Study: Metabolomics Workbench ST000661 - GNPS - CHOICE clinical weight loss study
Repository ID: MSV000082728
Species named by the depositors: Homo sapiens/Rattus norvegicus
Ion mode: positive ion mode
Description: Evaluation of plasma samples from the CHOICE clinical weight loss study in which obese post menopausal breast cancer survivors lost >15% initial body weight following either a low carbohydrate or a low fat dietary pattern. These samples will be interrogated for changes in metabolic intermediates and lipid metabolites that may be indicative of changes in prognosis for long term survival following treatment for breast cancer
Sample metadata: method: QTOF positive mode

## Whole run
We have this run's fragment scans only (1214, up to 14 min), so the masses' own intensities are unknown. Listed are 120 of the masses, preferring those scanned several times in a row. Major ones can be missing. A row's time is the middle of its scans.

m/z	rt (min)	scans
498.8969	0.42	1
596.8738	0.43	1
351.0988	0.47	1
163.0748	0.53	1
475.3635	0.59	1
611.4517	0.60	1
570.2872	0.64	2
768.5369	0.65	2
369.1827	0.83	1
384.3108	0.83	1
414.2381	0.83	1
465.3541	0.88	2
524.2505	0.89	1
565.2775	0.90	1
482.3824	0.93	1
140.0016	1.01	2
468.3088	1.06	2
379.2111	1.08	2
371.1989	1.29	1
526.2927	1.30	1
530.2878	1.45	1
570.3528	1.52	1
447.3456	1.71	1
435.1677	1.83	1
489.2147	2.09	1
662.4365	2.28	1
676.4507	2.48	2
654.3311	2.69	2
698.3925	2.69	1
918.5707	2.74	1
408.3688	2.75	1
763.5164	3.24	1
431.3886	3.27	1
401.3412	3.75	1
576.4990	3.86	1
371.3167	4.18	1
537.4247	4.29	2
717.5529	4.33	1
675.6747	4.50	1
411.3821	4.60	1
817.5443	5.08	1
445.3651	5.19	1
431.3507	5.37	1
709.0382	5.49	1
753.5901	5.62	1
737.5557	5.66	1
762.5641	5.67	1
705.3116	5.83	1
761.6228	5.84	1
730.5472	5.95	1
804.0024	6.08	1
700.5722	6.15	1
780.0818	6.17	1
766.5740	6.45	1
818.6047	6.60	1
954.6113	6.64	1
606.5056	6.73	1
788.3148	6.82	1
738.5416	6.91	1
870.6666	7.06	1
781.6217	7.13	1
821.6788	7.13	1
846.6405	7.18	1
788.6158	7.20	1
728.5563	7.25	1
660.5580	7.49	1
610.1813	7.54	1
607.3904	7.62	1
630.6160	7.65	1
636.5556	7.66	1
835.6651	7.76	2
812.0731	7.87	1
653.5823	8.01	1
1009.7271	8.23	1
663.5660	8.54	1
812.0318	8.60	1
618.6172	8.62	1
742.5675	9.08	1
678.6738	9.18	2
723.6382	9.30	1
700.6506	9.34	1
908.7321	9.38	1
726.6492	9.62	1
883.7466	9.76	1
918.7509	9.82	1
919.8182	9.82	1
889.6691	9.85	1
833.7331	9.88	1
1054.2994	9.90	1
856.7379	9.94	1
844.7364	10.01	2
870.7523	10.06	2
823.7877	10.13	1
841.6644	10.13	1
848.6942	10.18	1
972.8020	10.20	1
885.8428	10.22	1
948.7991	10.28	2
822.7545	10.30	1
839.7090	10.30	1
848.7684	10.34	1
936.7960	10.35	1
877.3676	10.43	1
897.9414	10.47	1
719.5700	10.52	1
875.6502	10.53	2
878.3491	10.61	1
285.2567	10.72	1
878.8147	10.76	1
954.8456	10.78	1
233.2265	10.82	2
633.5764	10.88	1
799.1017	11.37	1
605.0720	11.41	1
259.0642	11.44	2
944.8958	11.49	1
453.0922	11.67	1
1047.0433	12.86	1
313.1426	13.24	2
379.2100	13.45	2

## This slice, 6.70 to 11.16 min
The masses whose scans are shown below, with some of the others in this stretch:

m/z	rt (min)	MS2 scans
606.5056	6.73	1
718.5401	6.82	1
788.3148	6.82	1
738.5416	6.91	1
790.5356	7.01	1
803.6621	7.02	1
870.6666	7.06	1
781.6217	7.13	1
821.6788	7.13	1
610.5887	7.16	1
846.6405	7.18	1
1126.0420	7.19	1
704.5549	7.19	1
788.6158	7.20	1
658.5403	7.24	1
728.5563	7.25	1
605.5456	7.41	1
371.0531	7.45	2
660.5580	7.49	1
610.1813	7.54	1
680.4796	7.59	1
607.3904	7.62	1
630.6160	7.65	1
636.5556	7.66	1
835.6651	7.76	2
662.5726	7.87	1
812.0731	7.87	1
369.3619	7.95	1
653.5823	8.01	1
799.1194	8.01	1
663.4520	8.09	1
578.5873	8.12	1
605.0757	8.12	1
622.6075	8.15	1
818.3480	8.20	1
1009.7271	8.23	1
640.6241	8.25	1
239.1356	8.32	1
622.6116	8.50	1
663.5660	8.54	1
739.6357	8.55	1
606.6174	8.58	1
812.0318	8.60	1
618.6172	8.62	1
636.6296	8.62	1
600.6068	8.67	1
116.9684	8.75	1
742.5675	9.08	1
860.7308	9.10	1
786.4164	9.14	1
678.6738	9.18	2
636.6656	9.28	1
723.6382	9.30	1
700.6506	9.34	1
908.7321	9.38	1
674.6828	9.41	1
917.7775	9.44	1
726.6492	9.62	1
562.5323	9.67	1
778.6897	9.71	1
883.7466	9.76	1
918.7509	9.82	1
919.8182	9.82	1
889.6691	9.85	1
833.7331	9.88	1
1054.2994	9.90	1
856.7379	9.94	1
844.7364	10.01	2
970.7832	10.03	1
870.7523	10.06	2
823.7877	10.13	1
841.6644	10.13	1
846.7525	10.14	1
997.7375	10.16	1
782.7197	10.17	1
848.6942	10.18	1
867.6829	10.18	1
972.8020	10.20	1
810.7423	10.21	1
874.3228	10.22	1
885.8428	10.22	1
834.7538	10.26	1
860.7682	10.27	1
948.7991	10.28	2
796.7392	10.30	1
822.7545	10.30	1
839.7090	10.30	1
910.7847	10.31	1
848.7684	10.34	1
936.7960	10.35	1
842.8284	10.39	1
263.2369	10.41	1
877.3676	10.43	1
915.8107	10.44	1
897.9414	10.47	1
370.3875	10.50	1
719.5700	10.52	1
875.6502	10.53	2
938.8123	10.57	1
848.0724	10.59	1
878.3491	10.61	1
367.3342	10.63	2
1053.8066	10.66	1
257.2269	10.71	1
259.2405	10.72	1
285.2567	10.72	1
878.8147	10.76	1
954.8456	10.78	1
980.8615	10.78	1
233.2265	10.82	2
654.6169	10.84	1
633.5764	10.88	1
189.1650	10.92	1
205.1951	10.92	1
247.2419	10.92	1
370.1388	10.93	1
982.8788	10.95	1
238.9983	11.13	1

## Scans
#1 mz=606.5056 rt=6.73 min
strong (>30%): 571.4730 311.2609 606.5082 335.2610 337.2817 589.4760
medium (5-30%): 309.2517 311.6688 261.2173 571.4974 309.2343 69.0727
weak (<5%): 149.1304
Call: Ion formula probably C37H68NO5+. This scan alone may not settle the call.
Peak assignments:
311.2609 C22H33N+•
571.4730 C37H63O4+
606.5082 precursor

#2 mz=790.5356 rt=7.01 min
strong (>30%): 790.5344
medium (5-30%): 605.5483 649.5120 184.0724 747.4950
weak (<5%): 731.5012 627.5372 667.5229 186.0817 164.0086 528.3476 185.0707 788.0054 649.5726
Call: Ion formula probably C45H77NO8P+. This scan alone may not settle the call.
Peak assignments:
528.3476 C28H51NO6P+
605.5483 C39H73O4+
627.5372 C41H71O4+
667.5229 C43H72O3P+
731.5012 C43H72O7P+
747.4950 C43H72O8P+
790.5344 precursor

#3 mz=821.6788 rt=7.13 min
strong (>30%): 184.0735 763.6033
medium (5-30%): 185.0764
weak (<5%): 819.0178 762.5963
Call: Ion formula probably C45H94N2O8P+.
Peak assignments:
184.0735 C5H15NO4P+

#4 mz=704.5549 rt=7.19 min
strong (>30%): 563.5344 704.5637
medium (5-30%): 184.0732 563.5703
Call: Ion formula probably C39H79NO7P+.
Peak assignments:
184.0732 C5H15NO4P+
704.5637 precursor

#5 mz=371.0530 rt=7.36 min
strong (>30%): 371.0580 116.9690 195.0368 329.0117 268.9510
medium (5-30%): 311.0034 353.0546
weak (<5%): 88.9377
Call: Reads as metal adduct ion.

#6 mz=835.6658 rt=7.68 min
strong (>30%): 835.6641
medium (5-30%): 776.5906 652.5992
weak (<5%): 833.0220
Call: Probably SM 42:2;O2, C47H93N2O6P, as [M+Na]+.
Peak assignments:
652.5992 C42H79NNaO2+
776.5906 C44H84NNaO6P+
835.6641 precursor

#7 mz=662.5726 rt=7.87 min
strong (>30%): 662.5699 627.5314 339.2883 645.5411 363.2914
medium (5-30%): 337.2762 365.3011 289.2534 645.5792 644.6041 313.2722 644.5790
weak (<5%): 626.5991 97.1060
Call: Ion formula probably C41H76NO5+. This scan alone may not settle the call.

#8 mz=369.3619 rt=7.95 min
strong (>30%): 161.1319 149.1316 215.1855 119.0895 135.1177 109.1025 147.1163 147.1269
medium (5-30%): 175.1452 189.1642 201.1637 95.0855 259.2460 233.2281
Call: Low-mass fragments fit 161.1319 C12H17+, 147.1163 C11H15+, 135.1177 C10H15+, 95.0855 C7H11+. No confident formula. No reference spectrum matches.

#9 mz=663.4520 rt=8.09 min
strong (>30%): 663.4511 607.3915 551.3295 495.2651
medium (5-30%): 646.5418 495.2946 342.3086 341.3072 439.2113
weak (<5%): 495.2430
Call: Tentatively Tris(2,4-di-tert-butylphenyl)phosphate, CC(C)(C)c1ccc(OP(=O)(Oc2ccc(C(C)(C)C)cc2C(C)(C)C)Oc2ccc(C(C)(C)C)cc2C(C)(C)C)c(C(C)(C)C)c1 (C42H63O4P, [M+H]+).
Peak assignments:
495.2651 C30H40O4P+
551.3295 C34H48O4P+
607.3915 C38H56O4P+
663.4511 precursor
Structure candidates for C42H63O4P [M+H]+, most likely first:
Tris(2,4-di-tert-butylphenyl)phosphate, CC(C)(C)c1ccc(OP(=O)(Oc2ccc(C(C)(C)C)cc2C(C)(C)C)Oc2ccc(C(C)(C)C)cc2C(C)(C)C)c(C(C)(C)C)c1: 67%
none of these: 33%

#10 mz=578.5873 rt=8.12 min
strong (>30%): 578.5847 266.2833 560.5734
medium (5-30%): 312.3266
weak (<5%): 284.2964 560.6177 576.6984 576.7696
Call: The ion is C38H76NO2+.
Peak assignments:
266.2833 C18H36N+
284.2964 C18H38NO+
312.3266 C20H42NO+
578.5847 precursor

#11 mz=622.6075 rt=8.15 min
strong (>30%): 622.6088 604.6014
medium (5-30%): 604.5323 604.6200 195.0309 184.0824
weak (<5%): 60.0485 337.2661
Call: Reads as inorganic or metal-containing ion.

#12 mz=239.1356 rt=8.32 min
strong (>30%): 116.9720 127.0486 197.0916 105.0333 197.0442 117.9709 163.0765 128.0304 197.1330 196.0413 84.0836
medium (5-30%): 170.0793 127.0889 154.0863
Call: No confident formula. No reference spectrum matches.

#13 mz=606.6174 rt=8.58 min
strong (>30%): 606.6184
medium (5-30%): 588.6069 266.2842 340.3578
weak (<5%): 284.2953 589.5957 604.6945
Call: The ion is C40H80NO2+. Class: Sphingolipids.
Peak assignments:
266.2842 C18H36N+
284.2953 C18H38NO+
340.3578 C22H46NO+
588.6069 C40H78NO+
589.5957 C40H77O2+
606.6184 precursor

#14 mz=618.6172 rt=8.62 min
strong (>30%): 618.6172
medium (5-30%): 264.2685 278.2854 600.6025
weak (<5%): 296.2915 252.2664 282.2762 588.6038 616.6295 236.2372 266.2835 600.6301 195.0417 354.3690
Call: The ion is C41H80NO2+. This scan alone may not settle the call.
Peak assignments:
236.2372 C16H30N+
264.2685 C18H34N+
266.2835 C18H36N+
278.2854 C19H36N+
618.6172 precursor

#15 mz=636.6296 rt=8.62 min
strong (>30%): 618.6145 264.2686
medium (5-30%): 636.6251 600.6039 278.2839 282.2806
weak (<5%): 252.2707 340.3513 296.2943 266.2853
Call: ceramide; Cer 41:1;O2; C41H81NO3; [M+H]+.
Peak assignments:
264.2686 C18H34N+
278.2839 C19H36N+
282.2806 C18H36NO+
636.6251 precursor

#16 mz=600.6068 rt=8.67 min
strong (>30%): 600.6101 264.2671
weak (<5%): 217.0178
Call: Appears at about the same time as scan 15, and the two masses fit one molecule, C41H81NO3, as [M+H]+ there and [M+H-2H2O]+ here. That would make the ion C41H78NO+.

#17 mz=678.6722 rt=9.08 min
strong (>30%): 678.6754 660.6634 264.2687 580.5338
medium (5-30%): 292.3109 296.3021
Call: Likely formula C44H87NO3 ([M+H]+, ion C44H88NO3+). Class: Sphingolipids.
Peak assignments:
264.2687 C18H34N+
660.6634 C44H86NO2+
678.6754 precursor

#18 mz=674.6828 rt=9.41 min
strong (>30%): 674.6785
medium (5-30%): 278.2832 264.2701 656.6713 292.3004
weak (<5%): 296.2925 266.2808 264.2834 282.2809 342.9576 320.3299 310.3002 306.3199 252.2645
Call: ceramide; Cer 45:1;O2; C45H89NO3; [M+H-H2O]+.
Peak assignments:
264.2701 C18H34N+
278.2832 C19H36N+
282.2809 C18H36NO+
292.3004 C20H38N+
320.3299 C22H42N+
656.6713 C45H86NO+
674.6785 precursor

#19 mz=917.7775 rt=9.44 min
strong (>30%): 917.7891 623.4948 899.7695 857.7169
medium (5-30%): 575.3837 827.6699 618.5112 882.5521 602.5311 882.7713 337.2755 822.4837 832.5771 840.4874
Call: Ion formula probably C57H105O8+. Another ion of the same compound would help confirm this.

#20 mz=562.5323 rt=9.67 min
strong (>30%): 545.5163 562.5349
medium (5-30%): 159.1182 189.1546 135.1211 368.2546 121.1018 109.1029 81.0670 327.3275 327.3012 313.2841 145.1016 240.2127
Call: Low-mass fragments fit 145.1016 C11H13+, 121.1018 C9H13+. No confident formula. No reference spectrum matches.

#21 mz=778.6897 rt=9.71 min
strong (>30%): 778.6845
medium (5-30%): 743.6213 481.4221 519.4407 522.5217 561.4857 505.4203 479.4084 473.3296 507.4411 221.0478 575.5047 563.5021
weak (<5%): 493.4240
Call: The ion is best explained as C48H92NO6+.
Peak assignments:
479.4084 C30H55O4+
493.4240 C31H57O4+
507.4411 C32H59O4+
519.4407 C33H59O4+
561.4857 C36H65O4+
563.5021 C36H67O4+
575.5047 C37H67O4+
778.6845 precursor

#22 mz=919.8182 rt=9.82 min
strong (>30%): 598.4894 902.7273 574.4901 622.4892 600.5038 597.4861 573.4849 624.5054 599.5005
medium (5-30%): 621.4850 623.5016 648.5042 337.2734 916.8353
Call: Ion formula probably C57H108NO7+. The selected precursor is its M+1 isotope peak.

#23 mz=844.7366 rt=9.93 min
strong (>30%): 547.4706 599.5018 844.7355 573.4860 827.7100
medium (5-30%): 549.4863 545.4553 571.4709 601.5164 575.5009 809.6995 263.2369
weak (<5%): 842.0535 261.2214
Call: triacylglycerol; TG 50:4; C53H94O6; [M+NH4]+.
Peak assignments:
263.2369 C18H31O+
545.4553 C35H61O4+
547.4706 C35H63O4+
549.4863 C35H65O4+
571.4709 C37H63O4+
573.4860 C37H65O4+
575.5009 C37H67O4+
599.5018 C39H67O4+
601.5164 C39H69O4+
809.6995 C53H93O5+
827.7100 C53H95O6+
844.7355 precursor

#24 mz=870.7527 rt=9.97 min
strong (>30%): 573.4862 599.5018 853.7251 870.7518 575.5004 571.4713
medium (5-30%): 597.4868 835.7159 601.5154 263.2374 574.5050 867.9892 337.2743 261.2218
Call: triacylglycerol; TG 52:5; C55H96O6; [M+NH4]+.
Peak assignments:
261.2218 C18H29O+
263.2374 C18H31O+
337.2743 C21H37O3+
571.4713 C37H63O4+
573.4862 C37H65O4+
574.5050 C33H68NO6+
597.4868 C39H65O4+
599.5018 C39H67O4+
835.7159 C55H95O5+
853.7251 C55H97O6+
870.7518 precursor

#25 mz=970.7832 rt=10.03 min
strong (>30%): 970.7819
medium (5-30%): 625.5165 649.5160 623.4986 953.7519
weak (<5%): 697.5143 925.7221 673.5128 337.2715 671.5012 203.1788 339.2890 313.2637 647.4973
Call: The ion is C63H104NO6+.
Peak assignments:
203.1788 C15H23+
339.2890 C21H39O3+
625.5165 C41H69O4+
649.5160 C43H69O4+
671.5012 C45H67O4+
970.7819 precursor

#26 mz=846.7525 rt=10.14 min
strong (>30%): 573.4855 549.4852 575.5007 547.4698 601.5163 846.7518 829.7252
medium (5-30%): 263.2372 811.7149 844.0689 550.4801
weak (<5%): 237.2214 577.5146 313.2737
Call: triacylglycerol; TG 50:3; C53H96O6; [M+NH4]+.
Peak assignments:
237.2214 C16H29O+
263.2372 C18H31O+
547.4698 C35H63O4+
549.4852 C35H65O4+
573.4855 C37H65O4+
575.5007 C37H67O4+
601.5163 C39H69O4+
811.7149 C53H95O5+
829.7252 C53H97O6+
846.7518 precursor

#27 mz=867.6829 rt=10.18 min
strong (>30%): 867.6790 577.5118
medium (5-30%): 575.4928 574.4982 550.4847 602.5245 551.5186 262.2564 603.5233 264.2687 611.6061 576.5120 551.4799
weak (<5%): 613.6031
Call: Elutes with scan 26, and the two masses fit one molecule, C53H96O6, as [M+NH4]+ there and [M+K]+ here. The ion is then C53H96KO6+.
Peak assignments:
551.5186 C39H67O+
574.4982 C37H66O4+•
575.4928 C39H68K+
576.5120 C37H68O4+•
577.5118 C39H70K+
602.5245 C39H70O4+•
613.6031 C41H82K+
867.6790 precursor

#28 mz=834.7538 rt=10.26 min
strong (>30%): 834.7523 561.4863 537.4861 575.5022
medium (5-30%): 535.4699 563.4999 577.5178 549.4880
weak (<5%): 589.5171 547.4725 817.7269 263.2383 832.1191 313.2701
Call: [M+NH4]+ of TG 49:2, C52H96O6 (rule-based lipid annotation).
Peak assignments:
535.4699 C34H63O4+
537.4861 C34H65O4+
547.4725 C35H63O4+
549.4880 C35H65O4+
561.4863 C36H65O4+
575.5022 C37H67O4+
577.5178 C37H69O4+
589.5171 C38H69O4+
834.7523 precursor

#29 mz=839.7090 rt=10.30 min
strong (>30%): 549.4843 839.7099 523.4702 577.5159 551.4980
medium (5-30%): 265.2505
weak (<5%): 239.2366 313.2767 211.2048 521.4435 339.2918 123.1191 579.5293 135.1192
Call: Comes out with scan 28, and together they fit one molecule, C52H96O6, as [M+NH4]+ there and [M+Na]+ here. The ion is then C52H96NaO6+.
Peak assignments:
239.2366 C16H31O+
265.2505 C16H34NaO+
549.4843 C33H66NaO4+
577.5159 C35H70NaO4+
839.7099 precursor

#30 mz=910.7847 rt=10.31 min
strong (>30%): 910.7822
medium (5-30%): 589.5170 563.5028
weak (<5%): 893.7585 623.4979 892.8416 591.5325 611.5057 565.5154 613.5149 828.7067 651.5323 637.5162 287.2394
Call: The ion is C58H104NO6+.
Peak assignments:
563.5028 C36H67O4+
589.5170 C38H69O4+
591.5325 C38H71O4+
611.5057 C40H67O4+
637.5162 C42H69O4+
651.5323 C43H71O4+
828.7067 C52H94NO6+
893.7585 C58H101O6+
910.7822 precursor

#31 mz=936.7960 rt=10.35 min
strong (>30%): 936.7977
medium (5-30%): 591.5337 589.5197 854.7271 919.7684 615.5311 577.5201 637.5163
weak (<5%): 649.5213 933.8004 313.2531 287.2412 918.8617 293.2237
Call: The ion is C60H106NO6+.
Peak assignments:
313.2531 C22H33O+
577.5201 C37H69O4+
589.5197 C38H69O4+
591.5337 C38H71O4+
637.5163 C42H69O4+
649.5213 C43H69O4+
854.7271 C54H96NO6+
936.7977 precursor

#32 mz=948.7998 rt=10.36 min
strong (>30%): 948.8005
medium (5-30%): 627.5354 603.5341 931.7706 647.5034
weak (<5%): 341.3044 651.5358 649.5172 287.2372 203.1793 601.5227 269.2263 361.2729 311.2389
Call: [M+NH4]+ of TG 58:8, C61H102O6 (rule-based lipid annotation).
Peak assignments:
203.1793 C15H23+
269.2263 C20H29+
287.2372 C20H31O+
311.2389 C22H31O+
341.3044 C21H41O3+
361.2729 C23H37O3+
603.5341 C39H71O4+
627.5354 C41H71O4+
647.5034 C43H67O4+
649.5172 C43H69O4+
651.5358 C43H71O4+
931.7706 C61H103O6+
948.8005 precursor

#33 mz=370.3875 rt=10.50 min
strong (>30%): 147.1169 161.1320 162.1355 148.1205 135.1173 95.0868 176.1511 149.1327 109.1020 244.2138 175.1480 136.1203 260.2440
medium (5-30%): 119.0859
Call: Low-mass fragments fit 161.1320 C12H17+, 149.1327 C11H17+, 147.1169 C11H15+, 135.1173 C10H15+, 119.0859 C9H11+, 109.1020 C8H13+. No confident formula. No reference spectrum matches.

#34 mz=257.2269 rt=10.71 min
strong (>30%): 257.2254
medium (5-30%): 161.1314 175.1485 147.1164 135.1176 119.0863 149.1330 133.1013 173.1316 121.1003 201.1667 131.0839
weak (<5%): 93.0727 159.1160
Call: The ion is C19H29+. This scan alone may not settle the call.

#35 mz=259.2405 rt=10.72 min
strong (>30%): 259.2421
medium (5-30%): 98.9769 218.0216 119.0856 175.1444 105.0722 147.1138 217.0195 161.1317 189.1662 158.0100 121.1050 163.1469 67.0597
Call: Ion formula probably C19H31+. This scan alone may not settle the call.

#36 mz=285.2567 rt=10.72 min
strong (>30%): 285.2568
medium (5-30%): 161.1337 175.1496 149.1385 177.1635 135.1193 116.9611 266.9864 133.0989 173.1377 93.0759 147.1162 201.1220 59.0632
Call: Ion formula probably C21H33+.

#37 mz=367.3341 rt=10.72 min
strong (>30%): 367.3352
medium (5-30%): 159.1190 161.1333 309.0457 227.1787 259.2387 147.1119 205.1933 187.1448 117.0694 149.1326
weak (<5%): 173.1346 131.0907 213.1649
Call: The ion is C27H43+. This scan alone may not settle the call.

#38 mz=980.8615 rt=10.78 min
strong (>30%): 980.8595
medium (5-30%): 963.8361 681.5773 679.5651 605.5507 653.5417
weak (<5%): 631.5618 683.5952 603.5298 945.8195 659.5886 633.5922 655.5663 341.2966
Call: The ion is C63H114NO6+. Class: Glycerolipids.
Peak assignments:
605.5507 C39H73O4+
653.5417 C42H71NO4+•
655.5663 C43H75O4+
659.5886 C42H77NO4+•
679.5651 C45H75O4+
683.5952 C45H79O4+
963.8361 C63H111O6+
980.8595 precursor

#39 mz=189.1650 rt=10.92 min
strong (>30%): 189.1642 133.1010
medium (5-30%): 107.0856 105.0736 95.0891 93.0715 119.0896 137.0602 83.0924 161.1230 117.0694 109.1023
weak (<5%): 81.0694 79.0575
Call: Low-mass fragments fit 133.1010 C10H13+, 117.0694 C9H9+, 107.0856 C8H11+, 81.0694 C6H9+. No confident formula. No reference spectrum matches.

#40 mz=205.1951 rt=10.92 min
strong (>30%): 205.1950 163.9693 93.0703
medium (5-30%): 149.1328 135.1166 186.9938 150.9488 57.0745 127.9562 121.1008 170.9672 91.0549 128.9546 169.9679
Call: Ion formula probably C15H25+. May be an in-source fragment.

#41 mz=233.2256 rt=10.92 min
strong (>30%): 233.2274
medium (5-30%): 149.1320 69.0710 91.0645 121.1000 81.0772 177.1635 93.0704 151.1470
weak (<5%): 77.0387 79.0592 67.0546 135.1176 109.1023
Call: Ion formula probably C17H29+.

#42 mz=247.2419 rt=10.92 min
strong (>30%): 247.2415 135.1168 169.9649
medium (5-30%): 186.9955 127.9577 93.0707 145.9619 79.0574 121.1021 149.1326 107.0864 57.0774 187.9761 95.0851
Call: Ion formula probably C18H31+. This spectrum alone may not be enough to confirm it.

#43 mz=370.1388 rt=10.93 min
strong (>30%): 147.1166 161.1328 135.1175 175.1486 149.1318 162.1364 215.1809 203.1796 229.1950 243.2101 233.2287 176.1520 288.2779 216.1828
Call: Low-mass fragments fit 161.1328 C12H17+, 149.1318 C11H17+, 147.1166 C11H15+, 135.1175 C10H15+. No confident formula. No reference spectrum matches.

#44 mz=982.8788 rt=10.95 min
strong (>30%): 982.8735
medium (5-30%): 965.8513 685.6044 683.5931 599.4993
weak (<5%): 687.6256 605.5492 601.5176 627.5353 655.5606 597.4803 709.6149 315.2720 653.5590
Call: Formula only (level 4): ion C63H116NO6+; adduct uncertain.
Peak assignments:
601.5176 C39H69O4+
605.5492 C39H73O4+
627.5353 C41H71O4+
685.6044 C44H79NO4+•
687.6256 C45H83O4+
709.6149 C47H81O4+
965.8513 C63H113O6+
982.8735 precursor

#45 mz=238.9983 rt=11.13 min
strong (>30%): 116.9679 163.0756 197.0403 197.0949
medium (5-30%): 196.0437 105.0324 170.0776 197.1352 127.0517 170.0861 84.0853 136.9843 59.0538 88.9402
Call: No confident formula. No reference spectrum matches.

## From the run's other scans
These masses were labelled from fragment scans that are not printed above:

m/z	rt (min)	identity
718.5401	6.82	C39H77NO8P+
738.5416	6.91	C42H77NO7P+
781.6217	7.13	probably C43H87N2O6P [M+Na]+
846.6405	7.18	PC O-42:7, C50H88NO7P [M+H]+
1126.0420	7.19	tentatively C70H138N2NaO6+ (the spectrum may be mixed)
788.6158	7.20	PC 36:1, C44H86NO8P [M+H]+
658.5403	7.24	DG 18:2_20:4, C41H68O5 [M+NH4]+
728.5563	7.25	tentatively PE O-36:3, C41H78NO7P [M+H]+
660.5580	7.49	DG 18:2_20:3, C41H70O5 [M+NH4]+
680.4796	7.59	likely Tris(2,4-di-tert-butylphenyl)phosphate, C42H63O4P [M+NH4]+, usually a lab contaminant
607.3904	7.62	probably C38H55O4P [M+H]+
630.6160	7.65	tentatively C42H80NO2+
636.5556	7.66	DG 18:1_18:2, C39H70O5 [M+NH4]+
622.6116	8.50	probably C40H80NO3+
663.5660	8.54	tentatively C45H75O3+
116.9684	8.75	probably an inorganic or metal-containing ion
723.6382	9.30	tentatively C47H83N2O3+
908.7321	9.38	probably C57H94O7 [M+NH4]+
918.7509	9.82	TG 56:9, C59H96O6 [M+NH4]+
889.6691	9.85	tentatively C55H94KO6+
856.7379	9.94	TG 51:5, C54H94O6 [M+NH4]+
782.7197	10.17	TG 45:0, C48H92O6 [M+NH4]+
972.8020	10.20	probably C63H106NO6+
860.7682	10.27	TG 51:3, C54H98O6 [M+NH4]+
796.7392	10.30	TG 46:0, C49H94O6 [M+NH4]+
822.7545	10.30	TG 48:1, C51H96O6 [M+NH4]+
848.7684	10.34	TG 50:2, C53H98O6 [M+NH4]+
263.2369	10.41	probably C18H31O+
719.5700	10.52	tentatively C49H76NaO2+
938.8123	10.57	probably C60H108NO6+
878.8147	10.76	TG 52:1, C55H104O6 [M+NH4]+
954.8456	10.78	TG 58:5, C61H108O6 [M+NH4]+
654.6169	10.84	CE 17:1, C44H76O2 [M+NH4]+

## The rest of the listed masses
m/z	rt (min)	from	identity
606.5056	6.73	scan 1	tentatively C37H68NO5+
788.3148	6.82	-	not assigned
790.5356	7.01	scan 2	tentatively C45H77NO8P+
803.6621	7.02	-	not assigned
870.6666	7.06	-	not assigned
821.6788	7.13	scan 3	tentatively C45H94N2O8P+
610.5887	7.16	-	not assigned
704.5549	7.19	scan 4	tentatively C39H79NO7P+
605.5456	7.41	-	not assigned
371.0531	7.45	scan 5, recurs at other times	probably a metal adduct ion (perhaps background, or a peak's tail)
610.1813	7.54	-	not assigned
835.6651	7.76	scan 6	likely SM 42:2;O2, C47H93N2O6P [M+Na]+
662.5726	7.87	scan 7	tentatively C41H76NO5+
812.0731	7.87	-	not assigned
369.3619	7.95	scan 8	not assigned
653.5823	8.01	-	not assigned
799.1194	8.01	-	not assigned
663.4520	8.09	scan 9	tentatively Tris(2,4-di-tert-butylphenyl)phosphate, C42H63O4P [M+H]+, usually a lab contaminant
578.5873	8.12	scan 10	C38H76NO2+
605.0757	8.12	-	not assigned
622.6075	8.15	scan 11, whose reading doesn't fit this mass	not assigned
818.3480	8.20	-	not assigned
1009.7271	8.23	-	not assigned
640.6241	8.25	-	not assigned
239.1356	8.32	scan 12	not assigned
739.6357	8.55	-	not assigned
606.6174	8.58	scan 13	C40H80NO2+
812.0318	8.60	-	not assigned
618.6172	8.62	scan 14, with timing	probably [M+H-H2O]+ of the molecule that gives 636.6296 (Cer 41:1;O2)
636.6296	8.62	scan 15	Cer 41:1;O2, C41H81NO3 [M+H]+
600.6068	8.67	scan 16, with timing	probably [M+H-2H2O]+ of the molecule that gives 636.6296 (Cer 41:1;O2)
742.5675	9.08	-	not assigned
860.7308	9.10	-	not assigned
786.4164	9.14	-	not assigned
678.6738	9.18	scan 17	probably C44H87NO3 [M+H]+
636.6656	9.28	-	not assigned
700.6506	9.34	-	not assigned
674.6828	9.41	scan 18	Cer 45:1;O2, C45H89NO3 [M+H-H2O]+
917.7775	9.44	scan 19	tentatively C57H105O8+
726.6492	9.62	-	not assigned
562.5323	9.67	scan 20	not assigned
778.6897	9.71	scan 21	C48H92NO6+
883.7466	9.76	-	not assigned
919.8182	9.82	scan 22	perhaps an isotope peak of C57H108NO7+
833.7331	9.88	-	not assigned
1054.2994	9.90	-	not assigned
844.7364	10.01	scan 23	TG 50:4, C53H94O6 [M+NH4]+
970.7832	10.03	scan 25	C63H104NO6+
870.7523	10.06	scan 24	TG 52:5, C55H96O6 [M+NH4]+
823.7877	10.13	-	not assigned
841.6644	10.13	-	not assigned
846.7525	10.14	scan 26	TG 50:3, C53H96O6 [M+NH4]+
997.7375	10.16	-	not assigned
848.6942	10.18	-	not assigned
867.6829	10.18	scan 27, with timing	probably [M+K]+ of the molecule that gives 846.7525 (TG 50:3)
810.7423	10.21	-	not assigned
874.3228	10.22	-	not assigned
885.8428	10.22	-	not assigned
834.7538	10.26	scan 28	TG 49:2, C52H96O6 [M+NH4]+
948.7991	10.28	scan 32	TG 58:8, C61H102O6 [M+NH4]+
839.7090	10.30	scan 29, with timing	probably [M+Na]+ of the molecule that gives 834.7538 (TG 49:2)
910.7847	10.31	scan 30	C58H104NO6+
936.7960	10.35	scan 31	C60H106NO6+
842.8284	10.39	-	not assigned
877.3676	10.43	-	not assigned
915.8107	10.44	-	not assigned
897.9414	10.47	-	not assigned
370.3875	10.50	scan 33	not assigned
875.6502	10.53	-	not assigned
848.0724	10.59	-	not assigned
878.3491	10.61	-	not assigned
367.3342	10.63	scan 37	probably C27H43+
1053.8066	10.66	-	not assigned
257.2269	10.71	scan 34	probably C19H29+
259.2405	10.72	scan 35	tentatively C19H31+
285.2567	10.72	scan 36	tentatively C21H33+
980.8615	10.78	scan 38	C63H114NO6+
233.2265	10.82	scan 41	tentatively C17H29+
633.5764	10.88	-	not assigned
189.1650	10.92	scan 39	not assigned
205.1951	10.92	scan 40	tentatively C15H25+
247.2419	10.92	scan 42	tentatively C18H31+
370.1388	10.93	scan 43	not assigned
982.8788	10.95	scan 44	C63H116NO6+
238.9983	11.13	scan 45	not assigned

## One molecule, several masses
- At 8.62 min, 3 masses probably come from one molecule, Cer 41:1;O2 (C41H81NO3): 636.6296 [M+H]+, 618.6172 [M+H-H2O]+ and 600.6068 [M+H-2H2O]+.
- At 10.14 min, 2 masses probably come from one molecule, TG 50:3 (C53H96O6): 846.7525 [M+NH4]+ and 867.6829 [M+K]+.
- At 10.26 min, 2 masses probably come from one molecule, TG 49:2 (C52H96O6): 834.7538 [M+NH4]+ and 839.7090 [M+Na]+.